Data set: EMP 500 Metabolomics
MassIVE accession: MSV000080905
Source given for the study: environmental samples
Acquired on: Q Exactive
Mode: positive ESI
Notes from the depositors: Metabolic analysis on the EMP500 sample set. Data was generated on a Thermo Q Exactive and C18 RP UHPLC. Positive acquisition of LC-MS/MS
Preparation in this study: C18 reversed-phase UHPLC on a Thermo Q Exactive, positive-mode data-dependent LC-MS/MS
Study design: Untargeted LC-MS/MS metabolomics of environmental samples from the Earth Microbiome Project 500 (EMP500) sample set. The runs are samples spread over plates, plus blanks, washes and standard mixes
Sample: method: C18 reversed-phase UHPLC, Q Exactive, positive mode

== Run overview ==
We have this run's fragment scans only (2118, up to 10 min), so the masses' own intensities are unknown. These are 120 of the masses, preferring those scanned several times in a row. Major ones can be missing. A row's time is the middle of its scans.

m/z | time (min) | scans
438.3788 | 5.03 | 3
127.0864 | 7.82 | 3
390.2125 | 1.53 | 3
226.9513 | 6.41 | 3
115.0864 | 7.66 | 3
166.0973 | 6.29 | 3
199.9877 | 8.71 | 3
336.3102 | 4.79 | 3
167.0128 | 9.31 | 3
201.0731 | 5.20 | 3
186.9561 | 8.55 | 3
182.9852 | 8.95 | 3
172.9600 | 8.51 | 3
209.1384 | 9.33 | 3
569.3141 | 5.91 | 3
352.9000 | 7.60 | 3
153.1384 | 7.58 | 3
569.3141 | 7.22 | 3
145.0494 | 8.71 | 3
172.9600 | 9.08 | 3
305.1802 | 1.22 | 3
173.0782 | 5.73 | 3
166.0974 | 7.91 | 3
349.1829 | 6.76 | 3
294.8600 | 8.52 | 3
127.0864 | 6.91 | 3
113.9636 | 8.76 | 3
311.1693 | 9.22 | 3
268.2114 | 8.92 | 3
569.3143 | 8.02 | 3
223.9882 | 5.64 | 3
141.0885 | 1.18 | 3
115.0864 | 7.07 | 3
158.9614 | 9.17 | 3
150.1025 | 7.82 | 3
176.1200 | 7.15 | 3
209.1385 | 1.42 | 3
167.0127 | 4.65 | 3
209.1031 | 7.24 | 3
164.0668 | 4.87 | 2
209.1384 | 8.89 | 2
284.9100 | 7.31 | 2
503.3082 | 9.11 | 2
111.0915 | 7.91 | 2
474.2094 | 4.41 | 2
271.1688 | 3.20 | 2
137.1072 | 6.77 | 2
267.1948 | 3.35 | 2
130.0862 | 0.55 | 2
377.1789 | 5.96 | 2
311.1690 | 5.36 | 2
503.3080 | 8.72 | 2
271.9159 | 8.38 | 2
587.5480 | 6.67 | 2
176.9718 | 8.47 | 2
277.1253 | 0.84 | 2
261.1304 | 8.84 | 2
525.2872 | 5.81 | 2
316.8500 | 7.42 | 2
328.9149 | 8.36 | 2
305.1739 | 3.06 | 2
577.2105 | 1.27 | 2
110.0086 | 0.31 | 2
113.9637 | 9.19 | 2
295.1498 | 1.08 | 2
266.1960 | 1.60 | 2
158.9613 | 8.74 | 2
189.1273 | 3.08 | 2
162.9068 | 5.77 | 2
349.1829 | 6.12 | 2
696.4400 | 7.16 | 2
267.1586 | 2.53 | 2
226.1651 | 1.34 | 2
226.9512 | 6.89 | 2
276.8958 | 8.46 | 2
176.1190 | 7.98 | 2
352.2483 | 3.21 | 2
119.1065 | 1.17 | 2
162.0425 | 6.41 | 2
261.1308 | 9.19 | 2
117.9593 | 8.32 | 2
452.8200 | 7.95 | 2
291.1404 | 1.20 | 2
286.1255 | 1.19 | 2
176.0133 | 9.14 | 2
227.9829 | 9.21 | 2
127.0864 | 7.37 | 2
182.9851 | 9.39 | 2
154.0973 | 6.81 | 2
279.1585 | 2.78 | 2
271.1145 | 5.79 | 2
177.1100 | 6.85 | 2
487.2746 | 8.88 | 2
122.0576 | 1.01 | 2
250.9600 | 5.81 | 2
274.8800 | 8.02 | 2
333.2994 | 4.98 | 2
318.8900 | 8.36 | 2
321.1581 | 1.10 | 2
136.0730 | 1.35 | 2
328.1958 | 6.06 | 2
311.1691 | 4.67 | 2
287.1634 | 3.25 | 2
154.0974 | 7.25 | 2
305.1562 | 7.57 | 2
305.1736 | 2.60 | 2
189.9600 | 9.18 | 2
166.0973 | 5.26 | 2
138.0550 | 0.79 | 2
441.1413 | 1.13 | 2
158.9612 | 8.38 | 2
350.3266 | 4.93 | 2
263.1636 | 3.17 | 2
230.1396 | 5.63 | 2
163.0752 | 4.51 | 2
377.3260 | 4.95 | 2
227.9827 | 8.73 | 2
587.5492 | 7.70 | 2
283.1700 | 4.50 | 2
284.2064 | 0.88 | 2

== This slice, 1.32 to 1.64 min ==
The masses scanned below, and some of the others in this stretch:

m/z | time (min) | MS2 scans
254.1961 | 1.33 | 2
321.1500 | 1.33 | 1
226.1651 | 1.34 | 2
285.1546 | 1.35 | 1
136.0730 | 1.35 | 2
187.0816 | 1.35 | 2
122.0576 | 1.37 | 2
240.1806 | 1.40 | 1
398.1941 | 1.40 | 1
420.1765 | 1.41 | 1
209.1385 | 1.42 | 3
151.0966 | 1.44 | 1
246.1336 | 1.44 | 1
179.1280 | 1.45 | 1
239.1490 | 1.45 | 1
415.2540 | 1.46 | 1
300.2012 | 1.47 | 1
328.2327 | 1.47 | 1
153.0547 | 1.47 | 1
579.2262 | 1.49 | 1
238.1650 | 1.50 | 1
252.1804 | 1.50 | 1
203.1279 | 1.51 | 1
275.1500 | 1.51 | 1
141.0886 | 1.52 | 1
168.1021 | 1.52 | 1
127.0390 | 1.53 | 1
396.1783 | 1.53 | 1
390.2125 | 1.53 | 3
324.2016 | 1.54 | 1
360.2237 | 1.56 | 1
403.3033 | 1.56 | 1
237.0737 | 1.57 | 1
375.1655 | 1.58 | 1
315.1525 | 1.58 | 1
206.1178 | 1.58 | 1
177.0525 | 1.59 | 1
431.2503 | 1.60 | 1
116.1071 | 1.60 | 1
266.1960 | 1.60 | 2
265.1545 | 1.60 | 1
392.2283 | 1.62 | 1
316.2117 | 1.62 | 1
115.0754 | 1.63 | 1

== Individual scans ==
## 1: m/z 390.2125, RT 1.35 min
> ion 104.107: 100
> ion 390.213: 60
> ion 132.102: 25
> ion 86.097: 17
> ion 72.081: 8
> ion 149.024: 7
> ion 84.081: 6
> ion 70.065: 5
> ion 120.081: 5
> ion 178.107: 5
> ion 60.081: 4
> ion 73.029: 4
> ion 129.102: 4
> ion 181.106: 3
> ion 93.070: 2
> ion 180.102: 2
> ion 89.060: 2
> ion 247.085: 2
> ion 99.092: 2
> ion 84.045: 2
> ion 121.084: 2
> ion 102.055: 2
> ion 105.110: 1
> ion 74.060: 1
Ion formula probably C18H32NO8+. This spectrum alone may not be enough to confirm it.
Assigned peaks: 390.213 C18H32NO8+ (precursor); 178.107 C7H16NO4+; 149.024 C8H5O3+; 132.102 C6H14NO2+; 120.081 C8H10N+; 104.107 C5H14NO+; 86.097 C5H12N+; 84.081 C5H10N+; 72.081 C4H10N+; 70.065 C4H8N+

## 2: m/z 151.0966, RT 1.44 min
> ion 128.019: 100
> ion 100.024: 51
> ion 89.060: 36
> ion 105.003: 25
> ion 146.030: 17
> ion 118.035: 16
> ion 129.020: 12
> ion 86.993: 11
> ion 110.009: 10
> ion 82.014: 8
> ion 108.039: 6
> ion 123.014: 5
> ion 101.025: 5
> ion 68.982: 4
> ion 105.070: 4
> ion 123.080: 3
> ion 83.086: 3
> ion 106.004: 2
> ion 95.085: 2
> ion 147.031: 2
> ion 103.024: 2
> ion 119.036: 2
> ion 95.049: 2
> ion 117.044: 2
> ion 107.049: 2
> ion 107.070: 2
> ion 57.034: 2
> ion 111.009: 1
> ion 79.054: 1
Composition C6H15O4+; not identified further. May be an in-source fragment. Some main peaks are unassigned, so the spectrum may be mixed.

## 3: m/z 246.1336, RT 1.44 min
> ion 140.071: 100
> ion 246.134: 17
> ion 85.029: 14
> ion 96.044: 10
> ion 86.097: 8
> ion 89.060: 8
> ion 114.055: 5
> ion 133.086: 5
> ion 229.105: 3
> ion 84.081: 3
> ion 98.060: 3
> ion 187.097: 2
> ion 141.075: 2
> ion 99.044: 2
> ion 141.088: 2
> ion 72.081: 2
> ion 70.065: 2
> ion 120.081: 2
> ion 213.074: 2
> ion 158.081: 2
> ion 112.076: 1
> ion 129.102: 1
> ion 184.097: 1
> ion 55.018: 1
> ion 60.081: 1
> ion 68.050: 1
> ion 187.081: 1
Composition C11H20NO5+; not identified further.
Assigned peaks: 246.134 C11H20NO5+ (precursor); 140.071 C7H10NO2+ loss of C4H10O3; 133.086 C6H13O3+ loss of C5H7NO2; 114.055 C5H8NO2+ loss of C6H12O3; 96.044 C5H6NO+ loss of C6H14O4; 89.060 C4H9O2+ loss of C7H11NO3; 86.097 C5H12N+ loss of C6H8O5; 85.029 C4H5O2+ loss of C7H15NO3

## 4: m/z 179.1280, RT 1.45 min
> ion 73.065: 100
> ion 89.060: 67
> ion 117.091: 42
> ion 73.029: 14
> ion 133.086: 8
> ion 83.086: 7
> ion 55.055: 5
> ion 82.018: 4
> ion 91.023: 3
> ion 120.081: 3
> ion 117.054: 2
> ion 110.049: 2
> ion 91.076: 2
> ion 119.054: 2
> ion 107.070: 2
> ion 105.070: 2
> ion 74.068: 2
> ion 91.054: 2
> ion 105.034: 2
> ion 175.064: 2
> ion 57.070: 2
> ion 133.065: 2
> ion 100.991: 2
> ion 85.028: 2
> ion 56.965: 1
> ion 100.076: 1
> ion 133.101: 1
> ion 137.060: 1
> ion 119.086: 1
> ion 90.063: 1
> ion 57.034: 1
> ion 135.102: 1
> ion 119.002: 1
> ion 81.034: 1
Tentatively 2-[2-(2-Ethoxyethoxy)ethoxy]ethanol, CCOCCOCCOCCO or a related isomer (C8H18O4, [M+H]+). Likely class: Organooxygen compounds.
Assigned peaks: 133.086 C6H13O3+ loss of C2H6O; 117.091 C6H13O2+ loss of C2H6O2; 89.060 C4H9O2+ loss of C4H10O2; 83.086 C6H11+; 73.065 C4H9O+ loss of C4H10O3; 73.029 C3H5O2+; 55.055 C4H7+
Ranked candidates for C8H18O4 [M+H]+: 2-[2-(2-Ethoxyethoxy)ethoxy]ethanol, CCOCCOCCOCCO 41%; not listed 59%

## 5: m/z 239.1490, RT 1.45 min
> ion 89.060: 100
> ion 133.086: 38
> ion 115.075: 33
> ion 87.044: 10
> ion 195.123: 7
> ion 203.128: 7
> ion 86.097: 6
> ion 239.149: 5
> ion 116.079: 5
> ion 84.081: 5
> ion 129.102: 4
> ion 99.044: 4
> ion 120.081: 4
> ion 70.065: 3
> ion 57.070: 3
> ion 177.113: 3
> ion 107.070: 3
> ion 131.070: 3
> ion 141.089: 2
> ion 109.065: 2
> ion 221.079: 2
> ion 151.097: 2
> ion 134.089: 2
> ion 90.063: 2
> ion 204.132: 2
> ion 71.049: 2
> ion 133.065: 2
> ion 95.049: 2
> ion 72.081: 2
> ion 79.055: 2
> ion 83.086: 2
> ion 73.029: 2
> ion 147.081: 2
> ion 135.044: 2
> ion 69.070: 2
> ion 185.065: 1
[M+H]+ of C10H22O6, probably pentaethylene glycol, OCCOCCOCCOCCOCCO.
Assigned peaks: 239.149 C10H23O6+ (precursor); 203.128 C10H19O4+ loss of 2 H2O; 195.123 C8H19O5+ loss of C2H4O; 133.086 C6H13O3+ loss of C4H10O3; 115.075 C6H11O2+; 89.060 C4H9O2+ loss of C6H14O4; 87.044 C4H7O2+
Ranked candidates for C10H22O6 [M+H]+: pentaethylene glycol, OCCOCCOCCOCCOCCO 76%; not listed 24%

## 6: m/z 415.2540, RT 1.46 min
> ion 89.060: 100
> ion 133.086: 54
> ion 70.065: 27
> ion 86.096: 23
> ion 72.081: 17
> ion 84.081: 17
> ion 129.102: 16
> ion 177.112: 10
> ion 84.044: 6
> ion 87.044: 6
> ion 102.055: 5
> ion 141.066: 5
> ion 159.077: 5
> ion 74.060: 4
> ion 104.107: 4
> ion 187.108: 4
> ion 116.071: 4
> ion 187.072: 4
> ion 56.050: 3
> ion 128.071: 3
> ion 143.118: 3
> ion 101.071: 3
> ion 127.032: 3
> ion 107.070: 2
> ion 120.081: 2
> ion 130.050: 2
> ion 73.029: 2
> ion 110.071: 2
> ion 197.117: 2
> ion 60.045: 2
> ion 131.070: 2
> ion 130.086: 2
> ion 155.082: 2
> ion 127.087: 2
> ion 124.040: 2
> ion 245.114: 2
By mass alone: 133.086 C6H13O3+, 129.102 C6H13N2O+, 102.055 C4H8NO2+, 89.060 C4H9O2+, 87.044 C4H7O2+, 86.096 C5H12N+, 84.081 C5H10N+, 84.044 C4H6NO+, 72.081 C4H10N+, 70.065 C4H8N+. Ranked ion formulas (unconfirmed): C19H35N4O6+, score 0.16. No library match.

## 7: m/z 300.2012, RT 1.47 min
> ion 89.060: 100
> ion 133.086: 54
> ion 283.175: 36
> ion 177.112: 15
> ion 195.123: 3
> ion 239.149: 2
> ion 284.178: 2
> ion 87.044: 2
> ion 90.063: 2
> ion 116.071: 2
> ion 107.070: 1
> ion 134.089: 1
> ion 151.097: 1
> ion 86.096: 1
C12H26O7, seen as [M+NH4]+; assigned to Hexaethylene glycol, OCCOCCOCCOCCOCCOCCO.
Assigned peaks: 283.175 C12H27O7+ loss of NH3; 133.086 C6H13O3+; 89.060 C4H9O2+
Ranked candidates for C12H26O7 [M+NH4]+: Hexaethylene glycol, OCCOCCOCCOCCOCCOCCO 95%; not listed 5%

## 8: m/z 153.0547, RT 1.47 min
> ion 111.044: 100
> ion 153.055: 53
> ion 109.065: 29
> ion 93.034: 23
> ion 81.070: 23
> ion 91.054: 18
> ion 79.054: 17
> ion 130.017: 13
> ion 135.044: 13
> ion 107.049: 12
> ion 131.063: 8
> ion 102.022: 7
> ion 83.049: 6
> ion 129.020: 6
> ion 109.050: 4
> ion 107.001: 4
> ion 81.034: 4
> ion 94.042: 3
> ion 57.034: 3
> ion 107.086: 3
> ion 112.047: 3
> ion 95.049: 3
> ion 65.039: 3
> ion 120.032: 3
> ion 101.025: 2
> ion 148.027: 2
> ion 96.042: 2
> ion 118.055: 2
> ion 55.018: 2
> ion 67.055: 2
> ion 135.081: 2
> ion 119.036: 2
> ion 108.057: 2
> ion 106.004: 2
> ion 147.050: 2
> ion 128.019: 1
Composition C8H9O3+; not identified further.
Assigned peaks: 153.055 C8H9O3+ (precursor); 135.044 C8H7O2+ loss of H2O; 111.044 C6H7O2+ loss of C2H2O; 109.065 C7H9O+ loss of CO2; 107.049 C7H7O+ loss of CH2O2; 93.034 C6H5O+ loss of C2H4O2; 91.054 C7H7+ loss of CH2O3; 83.049 C5H7O+ loss of C3H2O2; 81.070 C6H9+ loss of C2O3; 79.054 C6H7+ loss of C2H2O3

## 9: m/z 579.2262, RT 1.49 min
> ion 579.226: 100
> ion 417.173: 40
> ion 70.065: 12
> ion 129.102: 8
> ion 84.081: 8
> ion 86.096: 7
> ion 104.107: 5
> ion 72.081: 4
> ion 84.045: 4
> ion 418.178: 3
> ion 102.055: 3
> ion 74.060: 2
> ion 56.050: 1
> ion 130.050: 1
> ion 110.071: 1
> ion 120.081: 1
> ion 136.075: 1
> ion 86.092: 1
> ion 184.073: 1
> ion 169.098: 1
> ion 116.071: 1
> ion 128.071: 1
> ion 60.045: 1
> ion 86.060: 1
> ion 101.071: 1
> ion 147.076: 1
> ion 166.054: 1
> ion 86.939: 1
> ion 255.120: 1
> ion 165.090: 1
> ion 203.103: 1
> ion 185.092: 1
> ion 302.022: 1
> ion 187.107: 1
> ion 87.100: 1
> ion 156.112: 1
Ion formula probably C24H36N4NaO11+. Another ion of the same compound would help confirm this.
Assigned peaks: 579.226 C24H36N4NaO11+ (precursor); 129.102 C6H13N2O+; 104.107 C5H14NO+; 102.055 C4H8NO2+; 86.096 C5H12N+; 84.081 C5H10N+; 84.045 C4H6NO+; 74.060 C3H8NO+; 72.081 C4H10N+; 70.065 C4H8N+

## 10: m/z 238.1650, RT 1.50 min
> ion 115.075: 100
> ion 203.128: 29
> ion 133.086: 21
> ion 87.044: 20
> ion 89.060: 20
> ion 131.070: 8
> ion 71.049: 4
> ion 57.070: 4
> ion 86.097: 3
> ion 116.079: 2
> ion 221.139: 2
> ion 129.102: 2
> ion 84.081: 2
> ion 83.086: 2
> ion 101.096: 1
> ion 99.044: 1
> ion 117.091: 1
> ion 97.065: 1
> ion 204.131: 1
Likely formula C10H20O5 ([M+NH4]+, ion C10H24NO5+).
Assigned peaks: 203.128 C10H19O4+ loss of H2O + NH3; 133.086 C6H13O3+ loss of C4H11NO2; 115.075 C6H11O2+; 89.060 C4H9O2+ loss of C6H15NO3; 87.044 C4H7O2+
Ranked candidates for C10H20O5 [M+NH4]+: 4-[2-[2-(2-hydroxyethoxy)ethoxy]ethoxy]butan-2-one, CC(=O)CCOCCOCCOCCO 41%; 2-[2-[2-(2-ethenoxyethoxy)ethoxy]ethoxy]ethanol, C=COCCOCCOCCOCCO 13%; not listed 46%

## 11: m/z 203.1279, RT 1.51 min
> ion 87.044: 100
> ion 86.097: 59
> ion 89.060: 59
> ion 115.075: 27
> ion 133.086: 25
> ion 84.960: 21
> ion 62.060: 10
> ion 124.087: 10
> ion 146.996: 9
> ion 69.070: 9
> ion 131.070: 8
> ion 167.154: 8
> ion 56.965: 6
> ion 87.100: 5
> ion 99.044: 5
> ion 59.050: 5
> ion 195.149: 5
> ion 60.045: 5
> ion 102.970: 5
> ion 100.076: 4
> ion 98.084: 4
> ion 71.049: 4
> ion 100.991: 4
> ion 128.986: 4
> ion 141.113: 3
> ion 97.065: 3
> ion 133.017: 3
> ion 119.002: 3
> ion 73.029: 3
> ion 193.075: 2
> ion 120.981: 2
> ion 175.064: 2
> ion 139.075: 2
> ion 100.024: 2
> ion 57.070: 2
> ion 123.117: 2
Elutes with scan 10, and the two masses fit one molecule, C10H20O5, as [M+NH4]+ there and [M+H-H2O]+ here. Going by this scan only: By mass alone: 133.086 C6H13O3+, 131.070 C6H11O3+, 115.075 C6H11O2+, 89.060 C4H9O2+, 87.044 C4H7O2+, 86.097 C5H12N+, 69.070 C5H9+. Formula: undetermined. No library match.

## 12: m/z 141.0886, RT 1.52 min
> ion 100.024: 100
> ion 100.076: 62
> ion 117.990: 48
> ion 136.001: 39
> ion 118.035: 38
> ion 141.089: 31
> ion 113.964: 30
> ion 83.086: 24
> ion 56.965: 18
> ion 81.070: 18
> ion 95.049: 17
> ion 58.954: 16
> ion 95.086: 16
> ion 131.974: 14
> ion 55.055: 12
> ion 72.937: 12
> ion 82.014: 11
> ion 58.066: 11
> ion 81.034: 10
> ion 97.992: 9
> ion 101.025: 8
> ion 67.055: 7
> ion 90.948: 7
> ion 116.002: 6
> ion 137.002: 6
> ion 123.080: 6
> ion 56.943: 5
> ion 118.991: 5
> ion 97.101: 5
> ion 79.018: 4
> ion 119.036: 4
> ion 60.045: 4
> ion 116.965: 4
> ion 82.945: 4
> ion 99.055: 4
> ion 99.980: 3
By mass alone: 100.076 C5H10NO+, 95.049 C6H7O+, 81.034 C5H5O+, 67.055 C5H7+. Formula: undetermined. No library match.

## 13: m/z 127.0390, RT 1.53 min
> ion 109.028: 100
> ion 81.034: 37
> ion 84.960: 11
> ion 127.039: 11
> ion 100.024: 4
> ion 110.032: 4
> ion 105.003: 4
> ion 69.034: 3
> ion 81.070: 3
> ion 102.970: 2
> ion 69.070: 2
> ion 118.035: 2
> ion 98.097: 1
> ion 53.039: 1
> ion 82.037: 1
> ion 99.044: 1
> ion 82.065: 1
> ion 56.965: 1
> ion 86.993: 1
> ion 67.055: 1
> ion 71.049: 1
Composition C6H7O3+; not identified further.
Assigned peaks: 127.039 C6H7O3+ (precursor); 109.028 C6H5O2+ loss of H2O; 81.034 C5H5O+ loss of CH2O2

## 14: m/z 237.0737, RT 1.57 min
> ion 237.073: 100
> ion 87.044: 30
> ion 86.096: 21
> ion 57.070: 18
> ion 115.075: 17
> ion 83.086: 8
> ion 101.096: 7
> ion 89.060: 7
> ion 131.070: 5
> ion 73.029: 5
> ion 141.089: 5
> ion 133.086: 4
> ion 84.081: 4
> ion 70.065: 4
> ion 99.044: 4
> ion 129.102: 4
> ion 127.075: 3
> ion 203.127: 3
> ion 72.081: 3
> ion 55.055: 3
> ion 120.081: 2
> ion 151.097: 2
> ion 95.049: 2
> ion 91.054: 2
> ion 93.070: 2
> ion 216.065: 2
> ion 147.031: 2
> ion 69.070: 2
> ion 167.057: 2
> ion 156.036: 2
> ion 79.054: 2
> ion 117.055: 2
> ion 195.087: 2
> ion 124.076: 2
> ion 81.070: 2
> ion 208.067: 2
By mass alone: 133.086 C6H13O3+, 131.070 C6H11O3+, 127.075 C7H11O2+, 117.055 C5H9O3+, 115.075 C6H11O2+, 101.096 C6H13O+, 99.044 C5H7O2+, 93.070 C7H9+, 91.054 C7H7+, 89.060 C4H9O2+, 87.044 C4H7O2+, 86.096 C5H12N+, 84.081 C5H10N+, 83.086 C6H11+, 81.070 C6H9+, 79.054 C6H7+, 73.029 C3H5O2+, 72.081 C4H10N+, 70.065 C4H8N+, 69.070 C5H9+, 57.070 C4H9+, 55.055 C4H7+. Formula: undetermined. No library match.

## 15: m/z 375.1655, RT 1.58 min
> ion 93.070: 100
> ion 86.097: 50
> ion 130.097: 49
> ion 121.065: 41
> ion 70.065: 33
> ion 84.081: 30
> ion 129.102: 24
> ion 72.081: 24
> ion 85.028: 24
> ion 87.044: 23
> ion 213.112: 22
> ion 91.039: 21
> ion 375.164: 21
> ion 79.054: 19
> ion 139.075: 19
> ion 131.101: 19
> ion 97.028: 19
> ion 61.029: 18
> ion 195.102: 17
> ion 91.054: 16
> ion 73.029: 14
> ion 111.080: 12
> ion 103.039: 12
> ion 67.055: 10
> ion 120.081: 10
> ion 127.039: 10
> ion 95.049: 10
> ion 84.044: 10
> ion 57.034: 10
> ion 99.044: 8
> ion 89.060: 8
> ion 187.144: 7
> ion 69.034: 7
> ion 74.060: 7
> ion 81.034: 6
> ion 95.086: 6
Mass differences fit C6H10O5 to 213.112, C6H12O6 to 195.102. By mass alone: 130.097 C5H12N3O+, 129.102 C6H13N2O+, 127.039 C6H7O3+, 121.065 C8H9O+, 120.081 C8H10N+, 111.080 C7H11O+, 103.039 C4H7O3+, 99.044 C5H7O2+, 97.028 C5H5O2+, 95.086 C7H11+, 95.049 C6H7O+, 93.070 C7H9+, 91.054 C7H7+, 91.039 C3H7O3+, 89.060 C4H9O2+, 87.044 C4H7O2+, 86.097 C5H12N+, 85.028 C4H5O2+, 84.081 C5H10N+, 84.044 C4H6NO+, 81.034 C5H5O+, 79.054 C6H7+, 74.060 C3H8NO+, 73.029 C3H5O2+, 72.081 C4H10N+, 70.065 C4H8N+, 69.034 C4H5O+, 67.055 C5H7+, 61.029 C2H5O2+, 57.034 C3H5O+. Ranked ion formulas (unconfirmed): C18H23N4O5+, score 0.30. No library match.

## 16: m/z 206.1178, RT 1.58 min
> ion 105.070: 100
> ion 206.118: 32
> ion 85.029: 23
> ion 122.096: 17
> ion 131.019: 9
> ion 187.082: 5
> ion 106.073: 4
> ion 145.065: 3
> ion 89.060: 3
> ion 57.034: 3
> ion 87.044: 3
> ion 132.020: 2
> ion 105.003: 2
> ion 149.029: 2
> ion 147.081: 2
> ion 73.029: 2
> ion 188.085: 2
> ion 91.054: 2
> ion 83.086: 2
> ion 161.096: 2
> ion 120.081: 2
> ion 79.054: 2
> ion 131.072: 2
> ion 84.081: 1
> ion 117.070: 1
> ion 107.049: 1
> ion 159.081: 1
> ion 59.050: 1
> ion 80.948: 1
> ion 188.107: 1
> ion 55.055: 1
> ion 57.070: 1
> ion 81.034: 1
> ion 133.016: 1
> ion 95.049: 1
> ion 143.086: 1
Likely formula C12H15NO2 ([M+H]+, ion C12H16NO2+).
Assigned peaks: 206.118 C12H16NO2+ (precursor); 122.096 C8H12N+ loss of C4H4O2; 105.070 C8H9+ loss of C4H7NO2; 85.029 C4H5O2+ loss of C8H11N
Ranked candidates for C12H15NO2 [M+H]+: 4-oxo-N-(2-phenylethyl)butanamide, O=CCCC(=O)NCCc1ccccc1 47%; not listed 53%

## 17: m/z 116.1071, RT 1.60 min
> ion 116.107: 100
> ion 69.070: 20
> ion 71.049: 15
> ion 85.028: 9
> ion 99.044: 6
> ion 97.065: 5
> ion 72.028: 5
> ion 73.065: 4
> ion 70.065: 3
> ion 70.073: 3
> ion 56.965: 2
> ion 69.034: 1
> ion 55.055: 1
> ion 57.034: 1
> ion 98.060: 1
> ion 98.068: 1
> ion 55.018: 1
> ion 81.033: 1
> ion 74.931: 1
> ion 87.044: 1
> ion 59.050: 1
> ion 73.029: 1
Composition C6H14NO+; not identified further.
Assigned peaks: 116.107 C6H14NO+ (precursor); 73.065 C4H9O+ loss of C2H5N; 71.049 C4H7O+ loss of C2H7N; 70.065 C4H8N+ loss of C2H6O; 69.070 C5H9+ loss of CH5NO; 57.034 C3H5O+ loss of C3H9N; 55.055 C4H7+ loss of C2H7NO; 55.018 C3H3O+

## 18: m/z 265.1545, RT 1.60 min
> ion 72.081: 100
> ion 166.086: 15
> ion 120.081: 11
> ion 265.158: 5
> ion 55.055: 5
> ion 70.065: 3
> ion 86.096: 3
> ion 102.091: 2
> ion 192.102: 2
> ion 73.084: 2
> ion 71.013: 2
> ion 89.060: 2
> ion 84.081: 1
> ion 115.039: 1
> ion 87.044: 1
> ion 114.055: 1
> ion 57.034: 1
Valylphenylalanine, C14H20N2O3, [M+H]+, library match (level 2). SMILES CC(C)C(N)C(=O)NC(Cc1ccccc1)C(=O)O Regioisomers cannot be ruled out by MS2.
Assigned peaks: 166.086 C9H12NO2+ loss of C5H9NO; 120.081 C8H10N+ phenylalanine immonium; 86.096 C5H12N+ loss of C9H9NO3; 84.081 C5H10N+ loss of C9H11NO3; 72.081 C4H10N+ valine immonium; 70.065 C4H8N+ loss of C10H13NO3; 55.055 C4H7+

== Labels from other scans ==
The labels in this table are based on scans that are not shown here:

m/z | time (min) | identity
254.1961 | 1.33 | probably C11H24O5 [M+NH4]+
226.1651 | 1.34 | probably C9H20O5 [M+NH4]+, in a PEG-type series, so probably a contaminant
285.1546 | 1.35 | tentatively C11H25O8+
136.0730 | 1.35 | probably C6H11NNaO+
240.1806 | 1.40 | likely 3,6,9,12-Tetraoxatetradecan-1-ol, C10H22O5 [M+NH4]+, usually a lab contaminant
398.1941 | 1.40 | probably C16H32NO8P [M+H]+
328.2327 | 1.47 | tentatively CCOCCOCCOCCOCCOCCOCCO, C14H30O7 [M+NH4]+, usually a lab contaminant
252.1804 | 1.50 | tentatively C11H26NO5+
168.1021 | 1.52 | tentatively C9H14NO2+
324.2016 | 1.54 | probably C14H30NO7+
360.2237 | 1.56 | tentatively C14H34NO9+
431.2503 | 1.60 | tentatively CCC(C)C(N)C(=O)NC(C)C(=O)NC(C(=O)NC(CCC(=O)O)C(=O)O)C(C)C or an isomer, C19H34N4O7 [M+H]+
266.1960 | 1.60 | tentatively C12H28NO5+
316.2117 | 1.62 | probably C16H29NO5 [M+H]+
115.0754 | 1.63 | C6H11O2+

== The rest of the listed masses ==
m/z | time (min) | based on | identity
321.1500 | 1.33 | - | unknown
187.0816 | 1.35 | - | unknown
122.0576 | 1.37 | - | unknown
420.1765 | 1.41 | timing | probably [M+Na]+ of the molecule that gives 398.1941 (C16H32NO8P)
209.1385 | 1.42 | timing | probably [M+H]+ of the molecule that gives 226.1651 (C9H20O5), in a PEG-type series, so probably a contaminant
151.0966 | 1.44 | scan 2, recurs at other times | probably C6H15O4+ (the spectrum may be mixed) (perhaps background, or a peak's tail)
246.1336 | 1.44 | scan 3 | C11H20NO5+
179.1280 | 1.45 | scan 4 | tentatively 2-[2-(2-Ethoxyethoxy)ethoxy]ethanol or an isomer, C8H18O4 [M+H]+, usually a lab contaminant
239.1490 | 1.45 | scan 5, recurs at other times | likely pentaethylene glycol, C10H22O6 [M+H]+, usually a lab contaminant (perhaps background, or a peak's tail)
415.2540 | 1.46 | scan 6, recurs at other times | unknown (perhaps background, or a peak's tail)
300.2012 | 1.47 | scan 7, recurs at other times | Hexaethylene glycol, C12H26O7 [M+NH4]+, usually a lab contaminant (perhaps background, or a peak's tail)
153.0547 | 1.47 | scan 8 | C8H9O3+
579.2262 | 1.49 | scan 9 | tentatively C24H36N4NaO11+
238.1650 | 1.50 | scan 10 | probably C10H20O5 [M+NH4]+, in a PEG-type series, so probably a contaminant
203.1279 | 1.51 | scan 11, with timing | probably [M+H-H2O]+ of the molecule that gives 238.1650 (C10H20O5), in a PEG-type series, so probably a contaminant
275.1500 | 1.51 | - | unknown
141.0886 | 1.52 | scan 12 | unknown
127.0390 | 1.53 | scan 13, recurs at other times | C6H7O3+ (perhaps background, or a peak's tail)
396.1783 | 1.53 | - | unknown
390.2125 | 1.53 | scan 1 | tentatively C18H32NO8+
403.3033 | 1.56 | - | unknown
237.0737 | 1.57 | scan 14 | unknown
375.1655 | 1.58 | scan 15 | unknown
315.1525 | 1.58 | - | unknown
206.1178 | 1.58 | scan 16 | probably C12H15NO2 [M+H]+
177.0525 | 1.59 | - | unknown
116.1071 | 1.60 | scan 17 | C6H14NO+
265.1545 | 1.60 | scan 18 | putatively Valylphenylalanine, C14H20N2O3 [M+H]+
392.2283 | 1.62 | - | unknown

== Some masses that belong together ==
- At 1.34 min, 2 masses probably come from one molecule, C9H20O5, in a PEG-type series, so probably a contaminant: 226.1651 [M+NH4]+ and 209.1385 [M+H]+.
- At 1.40 min, 2 masses probably come from one molecule, C16H32NO8P: 398.1941 [M+H]+ and 420.1765 [M+Na]+.
- At 1.50 min, 2 masses probably come from one molecule, C10H20O5, in a PEG-type series, so probably a contaminant: 238.1650 [M+NH4]+ and 203.1279 [M+H-H2O]+.